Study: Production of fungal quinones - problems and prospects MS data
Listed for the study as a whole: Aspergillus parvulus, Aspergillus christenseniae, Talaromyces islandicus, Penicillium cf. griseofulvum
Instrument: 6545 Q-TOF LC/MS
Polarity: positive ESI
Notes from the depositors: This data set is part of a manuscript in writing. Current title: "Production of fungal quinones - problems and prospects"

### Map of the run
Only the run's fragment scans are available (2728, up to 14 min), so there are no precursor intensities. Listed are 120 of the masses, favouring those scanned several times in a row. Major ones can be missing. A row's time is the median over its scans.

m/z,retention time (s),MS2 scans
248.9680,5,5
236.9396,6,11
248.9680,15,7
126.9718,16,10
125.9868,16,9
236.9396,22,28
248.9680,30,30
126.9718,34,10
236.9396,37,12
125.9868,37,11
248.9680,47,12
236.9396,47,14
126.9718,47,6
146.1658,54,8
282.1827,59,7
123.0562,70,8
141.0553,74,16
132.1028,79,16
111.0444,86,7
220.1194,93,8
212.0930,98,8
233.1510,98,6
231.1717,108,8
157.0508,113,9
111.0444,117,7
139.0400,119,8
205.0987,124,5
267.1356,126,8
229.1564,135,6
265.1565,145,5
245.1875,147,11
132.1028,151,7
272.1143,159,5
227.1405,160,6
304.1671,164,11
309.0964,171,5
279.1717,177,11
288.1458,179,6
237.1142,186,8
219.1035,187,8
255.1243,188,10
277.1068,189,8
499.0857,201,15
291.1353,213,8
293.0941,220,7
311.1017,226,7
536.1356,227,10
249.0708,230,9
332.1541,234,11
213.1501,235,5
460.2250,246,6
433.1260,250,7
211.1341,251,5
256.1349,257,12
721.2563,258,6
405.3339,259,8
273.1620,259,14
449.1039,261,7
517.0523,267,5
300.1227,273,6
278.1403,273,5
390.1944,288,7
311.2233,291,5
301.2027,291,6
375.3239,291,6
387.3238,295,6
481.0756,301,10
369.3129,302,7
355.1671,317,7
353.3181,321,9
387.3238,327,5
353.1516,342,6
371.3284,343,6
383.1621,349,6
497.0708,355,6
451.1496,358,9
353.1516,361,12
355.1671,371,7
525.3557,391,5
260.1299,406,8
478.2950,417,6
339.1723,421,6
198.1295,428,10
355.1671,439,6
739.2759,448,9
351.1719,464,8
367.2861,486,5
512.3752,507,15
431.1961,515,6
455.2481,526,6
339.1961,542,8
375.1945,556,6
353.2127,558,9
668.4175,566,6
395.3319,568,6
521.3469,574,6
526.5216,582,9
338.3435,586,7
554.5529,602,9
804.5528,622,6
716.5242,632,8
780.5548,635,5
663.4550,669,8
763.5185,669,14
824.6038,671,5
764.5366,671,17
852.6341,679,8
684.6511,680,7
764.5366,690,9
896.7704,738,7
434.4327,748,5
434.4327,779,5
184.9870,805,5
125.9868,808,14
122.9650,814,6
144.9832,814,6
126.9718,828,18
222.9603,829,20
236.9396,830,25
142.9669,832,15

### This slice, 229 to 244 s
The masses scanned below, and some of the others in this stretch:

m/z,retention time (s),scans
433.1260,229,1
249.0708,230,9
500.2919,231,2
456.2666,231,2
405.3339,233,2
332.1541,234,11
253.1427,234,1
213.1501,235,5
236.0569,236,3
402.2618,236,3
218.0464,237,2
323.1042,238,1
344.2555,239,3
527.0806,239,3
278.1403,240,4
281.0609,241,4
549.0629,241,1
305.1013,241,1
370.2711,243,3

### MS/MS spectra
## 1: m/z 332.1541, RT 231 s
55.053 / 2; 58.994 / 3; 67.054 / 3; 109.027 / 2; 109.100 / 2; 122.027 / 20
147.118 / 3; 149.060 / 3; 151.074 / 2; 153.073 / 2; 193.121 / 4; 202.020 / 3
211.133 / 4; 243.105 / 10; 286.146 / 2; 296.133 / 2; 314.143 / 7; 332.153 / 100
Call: C15H26NO5S+; most likely C15H25NO5S as [M+H]+. No structure assigned. Class: Carboxylic acids and derivatives.
Peak formulas, by exact mass:
  332.153 C15H26NO5S+ (precursor)
  286.146 C14H24NO3S+
  243.105 C12H19O3S+
  211.133 C12H19O3+
  193.121 C12H17O2+
  153.073 C9H13S+
  149.060 C9H9O2+
  122.027 C3H8NO2S+
  109.027 C6H5O2+
  67.054 C5H7+
  58.994 C2H3S+
  55.053 C4H7+

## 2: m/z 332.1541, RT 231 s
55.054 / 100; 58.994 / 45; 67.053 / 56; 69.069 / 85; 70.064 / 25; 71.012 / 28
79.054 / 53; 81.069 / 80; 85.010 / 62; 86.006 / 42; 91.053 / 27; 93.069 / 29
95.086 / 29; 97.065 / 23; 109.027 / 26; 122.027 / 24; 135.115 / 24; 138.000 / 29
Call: C15H26NO5S+; most likely C15H25NO5S as [M+H]+. No structure assigned. Class: Carboxylic acids and derivatives. This scan alone may not settle the call.
Peak formulas, by exact mass:
  138.000 C6H4NOS+
  122.027 C3H8NO2S+
  97.065 C6H9O+
  95.086 C7H11+
  93.069 C7H9+
  86.006 C3H4NS+
  85.010 C4H5S+
  81.069 C6H9+
  79.054 C6H7+
  71.012 C3H3O2+
  69.069 C5H9+
  67.053 C5H7+
  58.994 C2H3S+
  55.054 C4H7+

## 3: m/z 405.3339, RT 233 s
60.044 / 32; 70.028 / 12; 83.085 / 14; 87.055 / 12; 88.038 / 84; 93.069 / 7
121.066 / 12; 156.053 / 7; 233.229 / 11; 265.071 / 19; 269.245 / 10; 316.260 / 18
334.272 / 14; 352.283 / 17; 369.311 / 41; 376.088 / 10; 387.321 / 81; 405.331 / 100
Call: Formula only (level 4): C21H44N2O5, [M+H]+.
Peak formulas, by exact mass:
  405.331 C21H45N2O5+ (precursor)
  387.321 C21H43N2O4+
  369.311 C21H41N2O3+
  352.283 C21H38NO3+
  334.272 C21H36NO2+
  269.245 C17H33O2+
  93.069 C7H9+
  88.038 C3H6NO2+
  87.055 C3H7N2O+
  83.085 C6H11+
  70.028 C3H4NO+
  60.044 C2H6NO+

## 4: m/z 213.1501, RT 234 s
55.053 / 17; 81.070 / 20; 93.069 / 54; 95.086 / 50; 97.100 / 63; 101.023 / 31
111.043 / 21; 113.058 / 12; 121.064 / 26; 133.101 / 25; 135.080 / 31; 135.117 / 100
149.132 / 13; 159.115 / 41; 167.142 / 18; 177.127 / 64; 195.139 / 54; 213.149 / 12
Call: Composition C12H21O3+; not identified further.
Peak formulas, by exact mass:
  213.149 C12H21O3+ (precursor)
  177.127 C12H17O+
  167.142 C11H19O+
  149.132 C11H17+
  135.117 C10H15+
  135.080 C9H11O+
  133.101 C10H13+
  113.058 C6H9O2+
  111.043 C6H7O2+
  101.023 C4H5O3+
  97.100 C7H13+
  95.086 C7H11+
  93.069 C7H9+
  81.070 C6H9+
  55.053 C4H7+

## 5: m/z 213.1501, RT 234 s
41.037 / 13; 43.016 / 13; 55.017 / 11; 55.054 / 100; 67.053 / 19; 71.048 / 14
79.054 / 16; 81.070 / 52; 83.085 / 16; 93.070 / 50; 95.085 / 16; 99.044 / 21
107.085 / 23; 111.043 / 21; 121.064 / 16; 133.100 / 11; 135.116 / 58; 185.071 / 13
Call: Composition C12H21O3+; not identified further.
Peak formulas, by exact mass:
  135.116 C10H15+
  133.100 C10H13+
  111.043 C6H7O2+
  107.085 C8H11+
  99.044 C5H7O2+
  95.085 C7H11+
  93.070 C7H9+
  83.085 C6H11+
  81.070 C6H9+
  79.054 C6H7+
  71.048 C4H7O+
  67.053 C5H7+
  55.054 C4H7+
  55.017 C3H3O+

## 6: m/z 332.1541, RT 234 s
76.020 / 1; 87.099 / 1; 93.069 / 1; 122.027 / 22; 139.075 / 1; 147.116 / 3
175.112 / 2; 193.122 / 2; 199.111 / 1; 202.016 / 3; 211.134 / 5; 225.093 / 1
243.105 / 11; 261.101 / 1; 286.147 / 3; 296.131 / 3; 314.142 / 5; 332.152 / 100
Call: C15H26NO5S+; most likely C15H25NO5S as [M+H]+. No structure assigned. Class: Carboxylic acids and derivatives.
Peak formulas, by exact mass:
  332.152 C15H26NO5S+ (precursor)
  314.142 C15H24NO4S+
  296.131 C15H22NO3S+
  286.147 C14H24NO3S+
  243.105 C12H19O3S+
  225.093 C12H17O2S+
  202.016 C7H8NO4S+
  193.122 C12H17O2+
  175.112 C12H15O+
  147.116 C11H15+
  139.075 C8H11O2+
  122.027 C3H8NO2S+

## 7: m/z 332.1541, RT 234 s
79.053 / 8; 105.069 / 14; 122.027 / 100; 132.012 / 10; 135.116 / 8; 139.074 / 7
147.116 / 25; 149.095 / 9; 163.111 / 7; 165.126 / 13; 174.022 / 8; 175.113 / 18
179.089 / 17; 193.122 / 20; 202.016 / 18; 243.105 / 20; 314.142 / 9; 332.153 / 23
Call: C15H26NO5S+; most likely C15H25NO5S as [M+H]+. No structure assigned.
Peak formulas, by exact mass:
  332.153 C15H26NO5S+ (precursor)
  314.142 C15H24NO4S+
  243.105 C12H19O3S+
  202.016 C7H8NO4S+
  193.122 C12H17O2+
  179.089 C11H15S+
  174.022 C6H8NO3S+
  165.126 C11H17O+
  163.111 C11H15O+
  149.095 C10H13O+
  147.116 C11H15+
  135.116 C10H15+
  132.012 C4H6NO2S+
  122.027 C3H8NO2S+
  105.069 C8H9+
  79.053 C6H7+

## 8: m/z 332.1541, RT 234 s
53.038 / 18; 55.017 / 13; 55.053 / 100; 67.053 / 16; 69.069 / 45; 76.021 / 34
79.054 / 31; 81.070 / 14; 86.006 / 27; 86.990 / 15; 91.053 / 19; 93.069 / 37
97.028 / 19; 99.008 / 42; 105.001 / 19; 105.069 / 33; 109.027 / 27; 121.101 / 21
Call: Tentative composition C15H26NO5S+.
Peak formulas, by exact mass:
  121.101 C9H13+
  109.027 C6H5O2+
  105.069 C8H9+
  105.001 C3H5O2S+
  99.008 C4H3O3+
  97.028 C5H5O2+
  93.069 C7H9+
  91.053 C7H7+
  86.990 C3H3OS+
  86.006 C3H4NS+
  81.070 C6H9+
  79.054 C6H7+
  76.021 C2H6NS+
  69.069 C5H9+
  67.053 C5H7+
  55.053 C4H7+
  55.017 C3H3O+
  53.038 C4H5+

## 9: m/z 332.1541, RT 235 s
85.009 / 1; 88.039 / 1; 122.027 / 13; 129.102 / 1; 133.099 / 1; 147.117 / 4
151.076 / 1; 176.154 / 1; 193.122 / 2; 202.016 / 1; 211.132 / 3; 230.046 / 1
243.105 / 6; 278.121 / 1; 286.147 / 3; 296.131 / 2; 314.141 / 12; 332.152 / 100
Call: C15H26NO5S+; most likely C15H25NO5S as [M+H]+. No structure assigned. Class: Carboxylic acids and derivatives.
Peak formulas, by exact mass:
  332.152 C15H26NO5S+ (precursor)
  314.141 C15H24NO4S+
  296.131 C15H22NO3S+
  286.147 C14H24NO3S+
  278.121 C15H20NO2S+
  243.105 C12H19O3S+
  230.046 C9H12NO4S+
  211.132 C12H19O3+
  202.016 C7H8NO4S+
  193.122 C12H17O2+
  151.076 C9H11O2+
  147.117 C11H15+
  122.027 C3H8NO2S+
  88.039 C3H6NO2+

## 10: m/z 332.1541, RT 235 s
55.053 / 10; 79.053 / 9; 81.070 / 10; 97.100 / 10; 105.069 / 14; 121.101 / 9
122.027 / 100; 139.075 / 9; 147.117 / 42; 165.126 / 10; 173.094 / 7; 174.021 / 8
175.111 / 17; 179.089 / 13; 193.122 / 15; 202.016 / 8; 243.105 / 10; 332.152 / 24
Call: C15H26NO5S+; most likely C15H25NO5S as [M+H]+. No structure assigned. Class: Carboxylic acids and derivatives.
Peak formulas, by exact mass:
  332.152 C15H26NO5S+ (precursor)
  243.105 C12H19O3S+
  202.016 C7H8NO4S+
  193.122 C12H17O2+
  179.089 C11H15S+
  175.111 C12H15O+
  174.021 C6H8NO3S+
  165.126 C11H17O+
  147.117 C11H15+
  139.075 C8H11O2+
  122.027 C3H8NO2S+
  121.101 C9H13+
  105.069 C8H9+
  97.100 C7H13+
  81.070 C6H9+
  79.053 C6H7+
  55.053 C4H7+

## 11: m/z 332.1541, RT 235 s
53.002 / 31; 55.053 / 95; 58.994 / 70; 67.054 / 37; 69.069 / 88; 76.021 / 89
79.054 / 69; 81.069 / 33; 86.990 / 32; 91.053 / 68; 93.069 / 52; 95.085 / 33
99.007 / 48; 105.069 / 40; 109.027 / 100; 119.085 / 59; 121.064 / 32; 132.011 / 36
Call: Tentative composition C15H26NO5S+.
Peak formulas, by exact mass:
  132.011 C4H6NO2S+
  121.064 C8H9O+
  119.085 C9H11+
  109.027 C6H5O2+
  105.069 C8H9+
  99.007 C4H3O3+
  95.085 C7H11+
  93.069 C7H9+
  91.053 C7H7+
  86.990 C3H3OS+
  81.069 C6H9+
  79.054 C6H7+
  76.021 C2H6NS+
  69.069 C5H9+
  67.054 C5H7+
  58.994 C2H3S+
  55.053 C4H7+
  53.002 C3HO+

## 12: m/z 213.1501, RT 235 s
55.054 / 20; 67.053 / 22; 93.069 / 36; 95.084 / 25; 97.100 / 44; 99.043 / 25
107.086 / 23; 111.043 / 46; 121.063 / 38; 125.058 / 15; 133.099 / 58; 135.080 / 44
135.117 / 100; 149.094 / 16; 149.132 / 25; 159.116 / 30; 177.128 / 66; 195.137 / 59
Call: Composition C12H21O3+; not identified further.
Peak formulas, by exact mass:
  195.137 C12H19O2+
  159.116 C12H15+
  149.132 C11H17+
  135.117 C10H15+
  135.080 C9H11O+
  111.043 C6H7O2+
  107.086 C8H11+
  99.043 C5H7O2+
  97.100 C7H13+
  93.069 C7H9+
  55.054 C4H7+

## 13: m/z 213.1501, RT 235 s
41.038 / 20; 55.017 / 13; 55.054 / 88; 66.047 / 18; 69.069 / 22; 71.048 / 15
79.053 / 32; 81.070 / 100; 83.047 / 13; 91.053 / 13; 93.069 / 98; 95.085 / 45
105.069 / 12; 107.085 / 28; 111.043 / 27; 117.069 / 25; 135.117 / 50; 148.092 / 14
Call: Composition C12H21O3+; not identified further.
Peak formulas, by exact mass:
  135.117 C10H15+
  117.069 C9H9+
  111.043 C6H7O2+
  107.085 C8H11+
  105.069 C8H9+
  95.085 C7H11+
  93.069 C7H9+
  81.070 C6H9+
  79.053 C6H7+
  69.069 C5H9+
  55.054 C4H7+
  55.017 C3H3O+
  41.038 C3H5+

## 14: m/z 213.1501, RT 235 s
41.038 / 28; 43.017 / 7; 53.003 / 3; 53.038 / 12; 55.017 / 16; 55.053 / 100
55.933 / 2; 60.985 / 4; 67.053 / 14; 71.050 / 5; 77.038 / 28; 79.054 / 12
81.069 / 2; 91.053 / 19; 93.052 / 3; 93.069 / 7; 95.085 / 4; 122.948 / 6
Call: C12H21O3+; most likely C12H20O3 as [M+H]+. No structure assigned.
Peak formulas, by exact mass:
  93.069 C7H9+
  79.054 C6H7+
  77.038 C6H5+
  71.050 C4H7O+
  67.053 C5H7+
  55.053 C4H7+
  55.017 C3H3O+
  53.038 C4H5+
  41.038 C3H5+

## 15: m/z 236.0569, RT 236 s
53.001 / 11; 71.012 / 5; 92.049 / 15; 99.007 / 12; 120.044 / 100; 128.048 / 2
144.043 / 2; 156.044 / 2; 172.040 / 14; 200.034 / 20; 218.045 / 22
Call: Tentatively 2-[[(E)-3-carboxyprop-2-enoyl]amino]benzoic acid, O=C(O)C=CC(=O)Nc1ccccc1C(=O)O (C11H9NO5, [M+H]+).
Chance of each structure for C11H9NO5 [M+H]+:
  2-[[(E)-3-carboxyprop-2-enoyl]amino]benzoic acid, O=C(O)C=CC(=O)Nc1ccccc1C(=O)O: 0.68
  not listed: 0.32
Peak formulas, by exact mass:
  218.045 C11H8NO4+
  200.034 C11H6NO3+
  172.040 C10H6NO2+
  120.044 C7H6NO+
  99.007 C4H3O3+
  92.049 C6H6N+
  71.012 C3H3O2+
  53.001 C3HO+

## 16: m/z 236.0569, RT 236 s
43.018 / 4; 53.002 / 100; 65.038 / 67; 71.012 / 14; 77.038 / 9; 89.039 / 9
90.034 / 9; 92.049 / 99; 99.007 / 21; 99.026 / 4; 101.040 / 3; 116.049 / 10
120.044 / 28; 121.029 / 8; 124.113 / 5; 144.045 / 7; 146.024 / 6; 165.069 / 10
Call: Tentatively 2-[[(E)-3-carboxyprop-2-enoyl]amino]benzoic acid, O=C(O)C=CC(=O)Nc1ccccc1C(=O)O (C11H9NO5, [M+H]+). Class: Benzene and substituted derivatives.
Chance of each structure for C11H9NO5 [M+H]+:
  2-[[(E)-3-carboxyprop-2-enoyl]amino]benzoic acid, O=C(O)C=CC(=O)Nc1ccccc1C(=O)O: 0.54
  3-[[(E)-3-carboxyprop-2-enoyl]amino]benzoic acid, O=C(O)C=CC(=O)Nc1cccc(C(=O)O)c1: 0.08
  not listed: 0.38
Peak formulas, by exact mass:
  121.029 C7H5O2+
  120.044 C7H6NO+
  116.049 C8H6N+
  99.007 C4H3O3+
  92.049 C6H6N+
  90.034 C6H4N+
  89.039 C7H5+
  77.038 C6H5+
  71.012 C3H3O2+
  65.038 C5H5+
  53.002 C3HO+

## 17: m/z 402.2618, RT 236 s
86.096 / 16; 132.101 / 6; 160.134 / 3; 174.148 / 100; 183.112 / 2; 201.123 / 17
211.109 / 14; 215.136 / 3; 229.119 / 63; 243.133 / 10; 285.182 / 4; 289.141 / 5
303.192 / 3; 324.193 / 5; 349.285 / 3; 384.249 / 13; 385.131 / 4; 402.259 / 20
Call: C19H36N3O6+; most likely C19H35N3O6 as [M+H]+. No structure assigned. Class: Polypeptides.
Peak formulas, by exact mass:
  402.259 C19H36N3O6+ (precursor)
  384.249 C19H34N3O5+
  243.133 C11H19N2O4+
  229.119 C10H17N2O4+
  211.109 C13H13N3+•
  201.123 C9H17N2O3+
  174.148 C9H20NO2+
  132.101 C6H14NO2+
  86.096 C5H12N+

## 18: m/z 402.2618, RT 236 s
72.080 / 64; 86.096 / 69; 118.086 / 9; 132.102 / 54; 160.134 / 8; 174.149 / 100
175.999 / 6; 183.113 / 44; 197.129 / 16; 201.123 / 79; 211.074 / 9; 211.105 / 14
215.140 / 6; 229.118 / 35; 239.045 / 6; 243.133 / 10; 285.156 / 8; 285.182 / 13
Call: C19H36N3O6+; most likely C19H35N3O6 as [M+H]+. No structure assigned. Class: Polypeptides. This scan alone may not settle the call.
Peak formulas, by exact mass:
  285.182 C17H23N3O+•
  243.133 C11H19N2O4+
  229.118 C10H17N2O4+
  201.123 C9H17N2O3+
  197.129 C10H17N2O2+
  183.113 C9H15N2O2+
  174.149 C9H20NO2+
  132.102 C6H14NO2+
  118.086 C5H12NO2+
  86.096 C5H12N+
  72.080 C4H10N+

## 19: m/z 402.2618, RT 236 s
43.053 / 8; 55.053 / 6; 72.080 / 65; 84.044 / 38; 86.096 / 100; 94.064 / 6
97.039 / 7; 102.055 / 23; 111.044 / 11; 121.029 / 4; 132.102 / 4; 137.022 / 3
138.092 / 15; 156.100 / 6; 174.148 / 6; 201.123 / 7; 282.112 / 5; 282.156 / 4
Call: C19H36N3O6+; most likely C19H35N3O6 as [M+H]+. No structure assigned. Class: Polypeptides. This scan alone may not settle the call.
Peak formulas, by exact mass:
  201.123 C9H17N2O3+
  174.148 C9H20NO2+
  138.092 C8H12NO+
  132.102 C6H14NO2+
  111.044 C6H7O2+
  102.055 C4H8NO2+
  97.039 C4H5N2O+
  94.064 C6H8N+
  86.096 C5H12N+
  84.044 C4H6NO+
  72.080 C4H10N+
  55.053 C4H7+

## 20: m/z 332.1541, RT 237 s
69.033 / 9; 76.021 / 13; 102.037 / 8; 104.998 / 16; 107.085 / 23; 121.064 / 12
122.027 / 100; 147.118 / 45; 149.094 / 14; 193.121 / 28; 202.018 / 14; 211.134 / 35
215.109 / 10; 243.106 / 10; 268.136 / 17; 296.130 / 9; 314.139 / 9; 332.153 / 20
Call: Tentative composition C15H26NO5S+.
Peak formulas, by exact mass:
  332.153 C15H26NO5S+ (precursor)
  296.130 C15H22NO3S+
  268.136 C14H22NO2S+
  243.106 C15H17NS+•
  215.109 C11H19O2S+
  193.121 C12H17O2+
  122.027 C3H8NO2S+
  121.064 C8H9O+
  107.085 C8H11+
  102.037 C4H8NS+
  76.021 C2H6NS+
  69.033 C4H5O+

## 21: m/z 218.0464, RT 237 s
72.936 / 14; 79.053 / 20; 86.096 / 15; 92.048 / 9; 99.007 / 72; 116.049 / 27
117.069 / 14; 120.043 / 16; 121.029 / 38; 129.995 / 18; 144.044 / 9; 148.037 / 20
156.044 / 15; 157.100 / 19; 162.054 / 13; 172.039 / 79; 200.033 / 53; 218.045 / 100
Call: Composition C11H8NO4+; not identified further.
Peak formulas, by exact mass:
  218.045 C11H8NO4+ (precursor)
  200.033 C11H6NO3+
  172.039 C10H6NO2+
  162.054 C9H8NO2+
  156.044 C10H6NO+
  144.044 C9H6NO+
  121.029 C7H5O2+
  120.043 C7H6NO+
  116.049 C8H6N+
  99.007 C4H3O3+

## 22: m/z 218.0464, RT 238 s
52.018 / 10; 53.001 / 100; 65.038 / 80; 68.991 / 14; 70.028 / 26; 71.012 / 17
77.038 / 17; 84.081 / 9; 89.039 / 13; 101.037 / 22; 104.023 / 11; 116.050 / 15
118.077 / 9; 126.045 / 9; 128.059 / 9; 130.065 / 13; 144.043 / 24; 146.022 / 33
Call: Composition C11H8NO4+; not identified further. This ion alone may not settle the call.
Peak formulas, by exact mass:
  144.043 C9H6NO+
  130.065 C9H8N+
  116.050 C8H6N+
  101.037 C8H5+
  89.039 C7H5+
  77.038 C6H5+
  71.012 C3H3O2+
  70.028 C3H4NO+
  65.038 C5H5+
  53.001 C3HO+
  52.018 C3H2N+

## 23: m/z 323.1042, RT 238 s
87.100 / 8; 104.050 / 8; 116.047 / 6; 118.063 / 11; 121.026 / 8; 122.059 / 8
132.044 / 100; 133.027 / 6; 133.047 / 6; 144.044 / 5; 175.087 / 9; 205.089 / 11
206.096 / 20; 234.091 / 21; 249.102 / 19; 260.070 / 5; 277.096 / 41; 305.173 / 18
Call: C18H15N2O4+; most likely C18H14N2O4 as [M+H]+. No structure assigned.
Peak formulas, by exact mass:
  277.096 C17H13N2O2+
  260.070 C17H10NO2+
  249.102 C16H13N2O+
  234.091 C16H12NO+
  206.096 C15H12N+
  205.089 C15H11N+•
  175.087 C10H11N2O+
  144.044 C9H6NO+
  132.044 C8H6NO+
  122.059 C7H8NO+
  104.050 C7H6N+

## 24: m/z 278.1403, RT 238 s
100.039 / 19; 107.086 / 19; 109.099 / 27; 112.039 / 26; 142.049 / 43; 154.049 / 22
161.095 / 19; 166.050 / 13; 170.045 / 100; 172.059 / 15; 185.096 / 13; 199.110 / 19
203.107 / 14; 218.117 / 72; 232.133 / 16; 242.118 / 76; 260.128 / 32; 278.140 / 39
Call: C15H20NO4+; most likely C15H19NO4 as [M+H]+. No structure assigned.
Peak formulas, by exact mass:
  278.140 C15H20NO4+ (precursor)
  260.128 C15H18NO3+
  242.118 C15H16NO2+
  232.133 C14H18NO2+
  218.117 C13H16NO2+
  203.107 C13H15O2+
  185.096 C13H13O+
  172.059 C7H10NO4+
  170.045 C7H8NO4+
  166.050 C8H8NO3+
  161.095 C11H13O+
  154.049 C7H8NO3+
  142.049 C6H8NO3+
  112.039 C5H6NO2+
  107.086 C8H11+
  100.039 C4H6NO2+

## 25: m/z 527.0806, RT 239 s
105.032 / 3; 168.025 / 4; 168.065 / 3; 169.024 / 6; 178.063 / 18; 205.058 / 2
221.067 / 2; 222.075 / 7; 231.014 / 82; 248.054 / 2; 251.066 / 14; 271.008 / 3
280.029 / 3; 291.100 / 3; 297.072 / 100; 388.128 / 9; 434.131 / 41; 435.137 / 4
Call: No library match. Tentative formulas, best first: C16H25N4O10P2S+ 0.11. Low-mass fragments fit 169.024 C6H5N2O4+.

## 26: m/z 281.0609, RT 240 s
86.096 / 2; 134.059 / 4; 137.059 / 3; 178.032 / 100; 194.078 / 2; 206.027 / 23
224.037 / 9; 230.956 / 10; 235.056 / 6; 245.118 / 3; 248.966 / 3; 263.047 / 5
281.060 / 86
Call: C12H13N2O4S+; most likely C12H12N2O4S as [M+H]+. No structure assigned. Class: Carboxylic acids and derivatives.
Chance of each structure for C12H12N2O4S [M+H]+:
  O=C(O)CNC(=O)C1CSC(c2ccccc2O)=N1 (in silico): 0.15
  not listed: 0.85
Peak formulas, by exact mass:
  281.060 C12H13N2O4S+ (precursor)
  263.047 C12H11N2O3S+
  224.037 C10H10NO3S+
  206.027 C10H8NO2S+
  178.032 C9H8NOS+

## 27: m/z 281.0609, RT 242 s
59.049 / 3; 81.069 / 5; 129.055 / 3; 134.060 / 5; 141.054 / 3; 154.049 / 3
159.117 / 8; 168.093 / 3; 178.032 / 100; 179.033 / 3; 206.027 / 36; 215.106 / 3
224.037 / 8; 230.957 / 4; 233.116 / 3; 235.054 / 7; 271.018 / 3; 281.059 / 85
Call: C12H13N2O4S+; most likely C12H12N2O4S as [M+H]+. No structure assigned. Class: Carboxylic acids and derivatives.
Chance of each structure for C12H12N2O4S [M+H]+:
  O=C(O)CNC(=O)C1CSC(c2ccccc2O)=N1 (in silico): 0.15
  not listed: 0.85
Peak formulas, by exact mass:
  281.059 C12H13N2O4S+ (precursor)
  235.054 C11H11N2O2S+
  224.037 C10H10NO3S+
  206.027 C10H8NO2S+
  178.032 C9H8NOS+
  134.060 C8H8NO+
  81.069 C6H9+

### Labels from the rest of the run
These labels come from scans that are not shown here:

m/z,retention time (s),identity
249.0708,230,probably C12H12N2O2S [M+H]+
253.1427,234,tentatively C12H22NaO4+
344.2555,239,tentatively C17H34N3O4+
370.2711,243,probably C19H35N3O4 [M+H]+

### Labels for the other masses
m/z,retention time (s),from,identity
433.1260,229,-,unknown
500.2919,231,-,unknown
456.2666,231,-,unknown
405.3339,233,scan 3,probably C21H44N2O5 [M+H]+
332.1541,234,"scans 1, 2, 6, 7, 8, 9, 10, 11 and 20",probably C15H25NO5S [M+H]+
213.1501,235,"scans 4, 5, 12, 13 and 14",probably C12H20O3 [M+H]+
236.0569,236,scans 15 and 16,"tentatively 2-[[(E)-3-carboxyprop-2-enoyl]amino]benzoic acid, C11H9NO5 [M+H]+"
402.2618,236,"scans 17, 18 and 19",probably C19H35N3O6 [M+H]+
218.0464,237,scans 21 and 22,C11H8NO4+
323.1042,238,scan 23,probably C18H14N2O4 [M+H]+
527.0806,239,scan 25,unknown
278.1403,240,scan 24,probably C15H19NO4 [M+H]+
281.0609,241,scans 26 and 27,probably C12H12N2O4S [M+H]+
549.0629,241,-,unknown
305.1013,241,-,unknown